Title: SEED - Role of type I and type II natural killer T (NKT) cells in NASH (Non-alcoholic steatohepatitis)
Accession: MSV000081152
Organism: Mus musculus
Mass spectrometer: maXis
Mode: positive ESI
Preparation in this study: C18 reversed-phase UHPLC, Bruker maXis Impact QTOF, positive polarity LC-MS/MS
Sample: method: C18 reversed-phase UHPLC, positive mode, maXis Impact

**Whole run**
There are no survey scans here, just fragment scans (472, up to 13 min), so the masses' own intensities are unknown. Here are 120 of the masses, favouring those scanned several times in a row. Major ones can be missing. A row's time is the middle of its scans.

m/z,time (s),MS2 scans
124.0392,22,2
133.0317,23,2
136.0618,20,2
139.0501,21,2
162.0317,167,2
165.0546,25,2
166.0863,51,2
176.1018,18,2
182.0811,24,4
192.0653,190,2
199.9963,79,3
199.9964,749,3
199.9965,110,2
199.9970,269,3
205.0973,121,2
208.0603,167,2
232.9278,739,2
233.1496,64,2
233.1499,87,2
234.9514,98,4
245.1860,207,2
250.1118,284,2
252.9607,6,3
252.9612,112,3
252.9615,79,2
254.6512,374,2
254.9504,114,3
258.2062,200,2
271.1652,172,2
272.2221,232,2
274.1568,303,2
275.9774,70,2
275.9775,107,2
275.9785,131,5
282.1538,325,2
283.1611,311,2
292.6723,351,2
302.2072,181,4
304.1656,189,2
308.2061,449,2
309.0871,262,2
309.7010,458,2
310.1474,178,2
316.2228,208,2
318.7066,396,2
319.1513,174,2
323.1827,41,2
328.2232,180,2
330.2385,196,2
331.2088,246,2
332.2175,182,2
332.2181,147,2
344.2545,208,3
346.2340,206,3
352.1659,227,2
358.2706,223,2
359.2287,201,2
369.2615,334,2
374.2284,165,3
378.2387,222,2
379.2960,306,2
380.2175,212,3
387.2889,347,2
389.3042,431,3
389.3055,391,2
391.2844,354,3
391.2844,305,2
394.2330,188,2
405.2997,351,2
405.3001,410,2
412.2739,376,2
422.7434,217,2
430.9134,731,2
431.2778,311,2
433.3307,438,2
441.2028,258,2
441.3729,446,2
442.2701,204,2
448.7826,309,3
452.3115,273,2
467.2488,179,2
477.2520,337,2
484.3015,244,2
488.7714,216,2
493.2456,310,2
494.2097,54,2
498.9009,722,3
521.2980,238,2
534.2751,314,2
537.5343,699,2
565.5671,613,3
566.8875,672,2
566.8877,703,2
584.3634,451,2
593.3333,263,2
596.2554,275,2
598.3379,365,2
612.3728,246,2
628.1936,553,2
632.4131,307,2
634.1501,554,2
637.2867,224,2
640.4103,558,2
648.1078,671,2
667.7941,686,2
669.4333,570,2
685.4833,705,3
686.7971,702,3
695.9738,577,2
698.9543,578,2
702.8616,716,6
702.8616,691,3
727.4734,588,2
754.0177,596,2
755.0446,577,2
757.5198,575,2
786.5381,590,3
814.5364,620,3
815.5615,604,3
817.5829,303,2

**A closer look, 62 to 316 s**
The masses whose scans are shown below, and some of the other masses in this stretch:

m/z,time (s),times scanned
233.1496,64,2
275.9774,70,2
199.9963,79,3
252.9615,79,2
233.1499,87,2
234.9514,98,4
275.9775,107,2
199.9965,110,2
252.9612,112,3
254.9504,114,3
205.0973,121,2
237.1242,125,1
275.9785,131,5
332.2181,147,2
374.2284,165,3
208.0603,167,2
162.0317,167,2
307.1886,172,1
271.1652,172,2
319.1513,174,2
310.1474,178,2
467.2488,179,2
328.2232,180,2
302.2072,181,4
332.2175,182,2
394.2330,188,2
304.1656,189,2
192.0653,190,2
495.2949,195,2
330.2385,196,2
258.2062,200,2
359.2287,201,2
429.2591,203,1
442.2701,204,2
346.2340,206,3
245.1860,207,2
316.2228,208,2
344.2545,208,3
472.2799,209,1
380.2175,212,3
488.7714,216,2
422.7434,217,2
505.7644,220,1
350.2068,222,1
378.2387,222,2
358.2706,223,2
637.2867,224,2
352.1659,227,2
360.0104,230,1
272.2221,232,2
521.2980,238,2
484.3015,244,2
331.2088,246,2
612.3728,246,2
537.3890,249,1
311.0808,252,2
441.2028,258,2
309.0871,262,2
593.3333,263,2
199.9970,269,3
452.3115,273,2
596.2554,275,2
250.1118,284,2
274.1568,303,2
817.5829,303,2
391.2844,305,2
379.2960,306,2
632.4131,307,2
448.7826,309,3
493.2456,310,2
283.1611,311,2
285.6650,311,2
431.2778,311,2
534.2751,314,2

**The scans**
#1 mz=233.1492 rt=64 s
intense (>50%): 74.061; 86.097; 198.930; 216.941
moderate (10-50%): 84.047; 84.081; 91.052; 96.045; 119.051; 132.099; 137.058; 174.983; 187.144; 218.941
Best ion formula, uncertain: C10H21N2O4+. This spectrum alone may not be enough to confirm it. Some main peaks are unassigned, so the spectrum may be mixed.

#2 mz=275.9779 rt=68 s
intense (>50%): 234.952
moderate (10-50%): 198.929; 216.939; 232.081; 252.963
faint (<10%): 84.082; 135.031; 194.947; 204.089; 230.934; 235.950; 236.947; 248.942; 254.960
Likely inorganic or metal-containing ion.

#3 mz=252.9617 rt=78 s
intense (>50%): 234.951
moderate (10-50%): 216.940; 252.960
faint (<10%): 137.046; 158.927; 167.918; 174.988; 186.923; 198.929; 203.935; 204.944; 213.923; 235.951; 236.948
Likely inorganic or metal-containing ion.

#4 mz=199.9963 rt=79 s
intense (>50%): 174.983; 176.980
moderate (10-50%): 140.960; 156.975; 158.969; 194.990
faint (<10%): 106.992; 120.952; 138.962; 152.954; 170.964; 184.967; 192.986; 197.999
Likely inorganic or metal-containing ion.

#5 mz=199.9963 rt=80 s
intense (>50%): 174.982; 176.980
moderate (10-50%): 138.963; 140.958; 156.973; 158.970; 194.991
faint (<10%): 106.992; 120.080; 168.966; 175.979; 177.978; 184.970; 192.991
Likely inorganic or metal-containing ion.

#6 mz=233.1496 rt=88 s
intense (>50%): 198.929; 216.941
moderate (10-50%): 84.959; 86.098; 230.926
Best ion formula, uncertain: C10H21N2O4+. Some main peaks are unassigned, so the spectrum may be mixed.

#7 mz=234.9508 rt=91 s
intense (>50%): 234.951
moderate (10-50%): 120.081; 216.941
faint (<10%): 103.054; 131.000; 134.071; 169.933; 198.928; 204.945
Likely inorganic or metal-containing ion. A better scan would help confirm this.

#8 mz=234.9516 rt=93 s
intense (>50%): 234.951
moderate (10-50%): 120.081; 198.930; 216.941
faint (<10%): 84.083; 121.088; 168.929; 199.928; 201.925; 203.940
Likely inorganic or metal-containing ion. A better scan would help confirm this.

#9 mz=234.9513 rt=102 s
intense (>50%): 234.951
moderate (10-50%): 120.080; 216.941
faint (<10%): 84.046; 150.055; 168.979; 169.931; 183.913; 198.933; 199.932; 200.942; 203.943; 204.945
Likely inorganic or metal-containing ion.

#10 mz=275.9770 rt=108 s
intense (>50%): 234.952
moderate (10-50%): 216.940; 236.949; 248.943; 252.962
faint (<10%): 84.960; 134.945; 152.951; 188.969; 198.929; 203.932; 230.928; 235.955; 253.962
Likely inorganic or metal-containing ion.

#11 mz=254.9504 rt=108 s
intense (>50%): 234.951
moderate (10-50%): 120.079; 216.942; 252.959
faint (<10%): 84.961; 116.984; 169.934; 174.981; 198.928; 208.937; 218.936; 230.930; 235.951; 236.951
Likely inorganic or metal-containing ion.

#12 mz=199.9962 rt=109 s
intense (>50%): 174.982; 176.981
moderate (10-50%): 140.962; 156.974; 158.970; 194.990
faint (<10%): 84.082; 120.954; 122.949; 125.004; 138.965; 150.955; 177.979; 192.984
Likely inorganic or metal-containing ion.

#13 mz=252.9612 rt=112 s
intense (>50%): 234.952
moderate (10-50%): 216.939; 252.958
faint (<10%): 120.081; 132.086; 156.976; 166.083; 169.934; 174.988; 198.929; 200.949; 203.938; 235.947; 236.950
Likely inorganic or metal-containing ion.

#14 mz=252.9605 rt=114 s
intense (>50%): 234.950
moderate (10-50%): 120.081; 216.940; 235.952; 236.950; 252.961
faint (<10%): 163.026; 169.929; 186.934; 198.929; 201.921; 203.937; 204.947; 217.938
Likely inorganic or metal-containing ion.

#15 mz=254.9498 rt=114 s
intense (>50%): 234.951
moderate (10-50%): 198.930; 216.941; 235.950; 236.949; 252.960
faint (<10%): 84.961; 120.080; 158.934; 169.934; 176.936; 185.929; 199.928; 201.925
Likely inorganic or metal-containing ion.

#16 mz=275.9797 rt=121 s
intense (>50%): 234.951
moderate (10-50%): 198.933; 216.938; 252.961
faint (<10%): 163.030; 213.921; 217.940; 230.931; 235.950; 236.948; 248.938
Likely inorganic or metal-containing ion.

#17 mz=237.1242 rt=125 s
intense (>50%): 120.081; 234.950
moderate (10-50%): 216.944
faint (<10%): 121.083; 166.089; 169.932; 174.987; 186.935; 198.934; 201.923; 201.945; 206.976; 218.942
Best ion formula, uncertain: C12H17N2O3+. A better scan would help confirm this. Some main peaks are unassigned, so the spectrum may be mixed.

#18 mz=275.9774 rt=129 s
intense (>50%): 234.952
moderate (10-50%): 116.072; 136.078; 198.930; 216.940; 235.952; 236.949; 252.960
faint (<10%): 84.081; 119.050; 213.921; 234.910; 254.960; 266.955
Likely inorganic or metal-containing ion.

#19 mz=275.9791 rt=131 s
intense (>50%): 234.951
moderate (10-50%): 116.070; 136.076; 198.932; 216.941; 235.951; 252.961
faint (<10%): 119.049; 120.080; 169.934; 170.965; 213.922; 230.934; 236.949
Likely inorganic or metal-containing ion.

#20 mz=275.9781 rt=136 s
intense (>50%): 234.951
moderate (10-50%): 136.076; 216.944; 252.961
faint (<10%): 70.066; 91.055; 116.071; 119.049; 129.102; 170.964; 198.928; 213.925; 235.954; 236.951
Likely inorganic or metal-containing ion.

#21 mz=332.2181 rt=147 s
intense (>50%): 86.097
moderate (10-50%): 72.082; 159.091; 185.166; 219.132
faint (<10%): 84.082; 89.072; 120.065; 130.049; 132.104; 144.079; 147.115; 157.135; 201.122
Ion C15H30N3O5+, likely [M+H]+ of C15H29N3O5; structure open. A better scan would help confirm this.
Annotated peaks: m/z 159.091 C10H11N2+; m/z 130.049 C5H8NO3+; m/z 120.065 C4H10NO3+; m/z 86.097 C5H12N+
Structure candidates for C15H29N3O5 [M+H]+, most likely first: Leu-Val-Thr, CC(C)CC(N)C(=O)NC(C(=O)NC(C(=O)O)C(C)O)C(C)C (0.08); Ile-Val-Thr, CCC(C)C(N)C(=O)NC(C(=O)NC(C(=O)O)C(C)O)C(C)C (0.03); none of these (0.89)

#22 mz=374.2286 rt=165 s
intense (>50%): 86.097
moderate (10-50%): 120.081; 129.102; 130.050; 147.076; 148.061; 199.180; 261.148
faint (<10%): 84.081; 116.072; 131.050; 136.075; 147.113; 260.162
[M+H]+ of C17H31N3O6; a weak lead is Leu-Ile-Glu, CCC(C)C(NC(=O)C(N)CC(C)C)C(=O)NC(CCC(=O)O)C(=O)O or something close to it.
Annotated peaks: m/z 261.148 C16H21O3+; m/z 199.180 C11H23N2O+; m/z 148.061 C5H10NO4+; m/z 147.113 C6H15N2O2+; m/z 147.076 C5H11N2O3+; m/z 136.075 C8H10NO+; m/z 130.050 C5H8NO3+; m/z 129.102 C6H13N2O+; m/z 120.081 C8H10N+; m/z 86.097 C5H12N+; m/z 84.081 C5H10N+

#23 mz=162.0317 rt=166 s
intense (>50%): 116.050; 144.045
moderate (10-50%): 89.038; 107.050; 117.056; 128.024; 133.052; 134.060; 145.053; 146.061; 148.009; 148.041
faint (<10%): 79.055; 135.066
Small ions: 89.038 C7H5+.

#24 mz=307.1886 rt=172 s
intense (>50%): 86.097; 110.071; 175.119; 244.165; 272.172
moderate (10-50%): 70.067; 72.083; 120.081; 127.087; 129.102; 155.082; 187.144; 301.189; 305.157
Small ions: 129.102 C6H13N2O+, 120.081 C8H10N+, 110.071 C5H8N3+. Possible markers: 120.081 (phenylalanine immonium), 110.071 (histidine immonium).

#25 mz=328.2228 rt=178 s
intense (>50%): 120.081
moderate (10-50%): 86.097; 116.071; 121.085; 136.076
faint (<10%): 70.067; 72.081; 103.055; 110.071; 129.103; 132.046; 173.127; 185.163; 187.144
Ion C16H30N3O4+, likely [M+H]+ of C16H29N3O4; structure open.
Annotated peaks: m/z 187.144 C9H19N2O2+; m/z 173.127 C8H17N2O2+; m/z 136.076 C8H10NO+; m/z 129.103 C6H13N2O+; m/z 120.081 C8H10N+; m/z 116.071 C5H10NO2+; m/z 110.071 C5H8N3+; m/z 103.055 C8H7+; m/z 86.097 C5H12N+; m/z 72.081 C4H10N+

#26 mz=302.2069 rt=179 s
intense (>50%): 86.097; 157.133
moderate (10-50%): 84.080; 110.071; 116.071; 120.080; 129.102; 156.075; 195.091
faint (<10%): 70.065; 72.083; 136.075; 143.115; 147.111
Ion formula C14H28N3O4+; adduct and structure open. A better scan would help confirm this.

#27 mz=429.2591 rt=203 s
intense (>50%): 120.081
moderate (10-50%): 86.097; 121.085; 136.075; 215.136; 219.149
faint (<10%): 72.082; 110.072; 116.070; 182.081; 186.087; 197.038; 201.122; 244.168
Small ions: 136.075 C8H10NO+, 120.081 C8H10N+. Possible markers: 136.075 (tyrosine immonium), 120.081 (phenylalanine immonium).

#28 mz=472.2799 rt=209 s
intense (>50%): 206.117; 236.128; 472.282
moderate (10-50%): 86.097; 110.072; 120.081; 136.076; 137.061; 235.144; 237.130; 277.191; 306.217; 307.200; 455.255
Best ion formula, uncertain: C26H38N3O5+.
Annotated peaks: m/z 472.282 C26H38N3O5+ (precursor); m/z 455.255 C26H35N2O5+ (NH3 lost); m/z 307.200 C17H27N2O3+; m/z 306.217 C17H28N3O2+; m/z 277.191 C16H25N2O2+; m/z 236.128 C13H18NO3+; m/z 235.144 C13H19N2O2+; m/z 206.117 C12H16NO2+; m/z 136.076 C8H10NO+; m/z 120.081 C8H10N+; m/z 86.097 C5H12N+
Structure candidates for C26H37N3O5 [M+H]+, most likely first: COc1cc(CCC(=O)NCCCN(CCCCN)C(=O)CCc2ccc(O)cc2)ccc1O (in silico) (0.07); COc1cc(CCC(=O)NCCCCNCCCNC(=O)CCc2ccc(O)cc2)ccc1O (in silico) (0.03); none of these (0.90)

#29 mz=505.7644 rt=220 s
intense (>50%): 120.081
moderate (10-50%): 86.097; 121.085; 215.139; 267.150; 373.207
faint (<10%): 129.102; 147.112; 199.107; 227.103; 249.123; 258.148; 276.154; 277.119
Small ions: 147.112 C6H15N2O2+, 129.102 C6H13N2O+, 120.081 C8H10N+. Possible markers: 120.081 (phenylalanine immonium).

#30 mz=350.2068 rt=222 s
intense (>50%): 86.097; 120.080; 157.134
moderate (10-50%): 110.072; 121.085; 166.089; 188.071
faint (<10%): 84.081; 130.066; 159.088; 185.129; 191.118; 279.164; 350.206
[M+H]+ of C18H27N3O4; a weak lead is Ala-Leu-Phe, CC(C)CC(NC(=O)C(C)N)C(=O)NC(Cc1ccccc1)C(=O)O or something close to it. Class: Polypeptides.
Annotated peaks: m/z 350.206 C18H28N3O4+ (precursor); m/z 191.118 C11H15N2O+; m/z 188.071 C11H10NO2+; m/z 185.129 C9H17N2O2+; m/z 157.134 C8H17N2O+; m/z 130.066 C9H8N+; m/z 120.080 C8H10N+; m/z 110.072 C5H8N3+; m/z 84.081 C5H10N+
Structure candidates for C18H27N3O4 [M+H]+, most likely first: Ala-Leu-Phe, CC(C)CC(NC(=O)C(C)N)C(=O)NC(Cc1ccccc1)C(=O)O (0.40); Ala-Ile-Phe, CCC(C)C(NC(=O)C(C)N)C(=O)NC(Cc1ccccc1)C(=O)O (0.04); Ala-Phe-Leu, CC(C)CC(NC(=O)C(Cc1ccccc1)NC(=O)C(C)N)C(=O)O (0.03); none of these (0.53)

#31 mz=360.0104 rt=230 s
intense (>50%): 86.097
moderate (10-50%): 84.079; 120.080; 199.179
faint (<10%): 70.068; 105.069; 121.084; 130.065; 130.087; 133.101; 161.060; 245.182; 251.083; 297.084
Small ions: 133.101 C10H13+, 130.065 C9H8N+, 120.080 C8H10N+. Possible markers: 120.080 (phenylalanine immonium).

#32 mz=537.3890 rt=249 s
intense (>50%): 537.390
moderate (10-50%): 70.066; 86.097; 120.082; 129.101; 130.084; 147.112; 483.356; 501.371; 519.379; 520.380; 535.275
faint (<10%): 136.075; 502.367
Best ion formula, uncertain: C30H53N2O6+. A better scan would help confirm this.

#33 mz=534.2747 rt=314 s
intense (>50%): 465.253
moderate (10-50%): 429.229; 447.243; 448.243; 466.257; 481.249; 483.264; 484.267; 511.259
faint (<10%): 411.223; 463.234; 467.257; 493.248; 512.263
Unassigned.

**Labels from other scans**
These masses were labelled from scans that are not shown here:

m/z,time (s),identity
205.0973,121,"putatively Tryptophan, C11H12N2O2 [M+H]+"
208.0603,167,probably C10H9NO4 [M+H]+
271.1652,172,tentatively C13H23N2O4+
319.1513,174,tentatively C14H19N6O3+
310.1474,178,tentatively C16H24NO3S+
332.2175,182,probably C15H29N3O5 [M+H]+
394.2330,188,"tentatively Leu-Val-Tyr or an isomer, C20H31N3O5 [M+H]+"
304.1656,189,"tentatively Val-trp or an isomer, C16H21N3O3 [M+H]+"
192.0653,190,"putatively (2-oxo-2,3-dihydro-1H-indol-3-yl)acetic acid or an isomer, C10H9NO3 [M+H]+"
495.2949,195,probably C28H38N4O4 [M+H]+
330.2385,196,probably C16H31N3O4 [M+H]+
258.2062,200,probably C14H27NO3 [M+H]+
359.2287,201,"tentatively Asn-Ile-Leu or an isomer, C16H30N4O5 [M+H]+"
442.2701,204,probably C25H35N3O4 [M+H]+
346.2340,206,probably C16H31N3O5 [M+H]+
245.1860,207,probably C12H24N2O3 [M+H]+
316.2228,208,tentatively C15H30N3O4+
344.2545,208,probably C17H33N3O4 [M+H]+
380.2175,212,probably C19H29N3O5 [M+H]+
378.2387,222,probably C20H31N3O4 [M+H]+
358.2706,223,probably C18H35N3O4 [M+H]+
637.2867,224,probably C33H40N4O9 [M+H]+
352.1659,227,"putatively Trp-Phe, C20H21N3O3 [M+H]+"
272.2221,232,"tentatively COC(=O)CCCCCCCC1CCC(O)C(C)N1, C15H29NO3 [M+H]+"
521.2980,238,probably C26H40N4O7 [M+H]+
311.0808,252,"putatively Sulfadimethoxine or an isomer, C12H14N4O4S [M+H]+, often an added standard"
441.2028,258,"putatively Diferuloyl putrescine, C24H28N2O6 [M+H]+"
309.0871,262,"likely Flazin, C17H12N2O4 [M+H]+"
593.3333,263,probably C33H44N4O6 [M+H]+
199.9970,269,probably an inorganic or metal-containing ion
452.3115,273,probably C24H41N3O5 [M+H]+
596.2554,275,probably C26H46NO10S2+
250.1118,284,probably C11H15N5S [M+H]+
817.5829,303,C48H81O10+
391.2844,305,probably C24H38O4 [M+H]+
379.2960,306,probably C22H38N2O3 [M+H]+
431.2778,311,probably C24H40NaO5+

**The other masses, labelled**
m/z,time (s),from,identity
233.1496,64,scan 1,tentatively C10H21N2O4+ (the spectrum may be mixed)
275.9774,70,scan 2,probably an inorganic or metal-containing ion
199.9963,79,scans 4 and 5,probably an inorganic or metal-containing ion
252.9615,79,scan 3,probably an inorganic or metal-containing ion
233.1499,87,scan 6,tentatively C10H21N2O4+ (the spectrum may be mixed)
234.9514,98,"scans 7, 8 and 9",probably an inorganic or metal-containing ion
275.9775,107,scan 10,probably an inorganic or metal-containing ion
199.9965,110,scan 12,probably an inorganic or metal-containing ion
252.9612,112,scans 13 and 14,probably an inorganic or metal-containing ion
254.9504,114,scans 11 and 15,probably an inorganic or metal-containing ion
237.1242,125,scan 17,tentatively C12H17N2O3+ (the spectrum may be mixed)
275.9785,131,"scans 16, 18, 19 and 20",probably an inorganic or metal-containing ion
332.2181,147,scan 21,probably C15H29N3O5 [M+H]+
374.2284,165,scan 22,"tentatively Leu-Ile-Glu or an isomer, C17H31N3O6 [M+H]+"
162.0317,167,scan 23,unlabelled
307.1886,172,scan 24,unlabelled
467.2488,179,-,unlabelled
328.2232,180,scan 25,probably C16H29N3O4 [M+H]+
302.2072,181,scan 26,probably C14H28N3O4+
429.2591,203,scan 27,unlabelled
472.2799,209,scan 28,tentatively C26H38N3O5+
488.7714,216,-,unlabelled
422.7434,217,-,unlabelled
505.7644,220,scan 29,unlabelled
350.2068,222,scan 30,"tentatively Ala-Leu-Phe or an isomer, C18H27N3O4 [M+H]+"
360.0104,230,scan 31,unlabelled
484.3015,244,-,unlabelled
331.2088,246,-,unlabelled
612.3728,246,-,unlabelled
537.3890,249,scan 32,tentatively C30H53N2O6+
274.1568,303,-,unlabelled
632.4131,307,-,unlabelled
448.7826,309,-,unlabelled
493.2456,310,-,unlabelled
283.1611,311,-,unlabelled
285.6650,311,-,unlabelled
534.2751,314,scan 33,unlabelled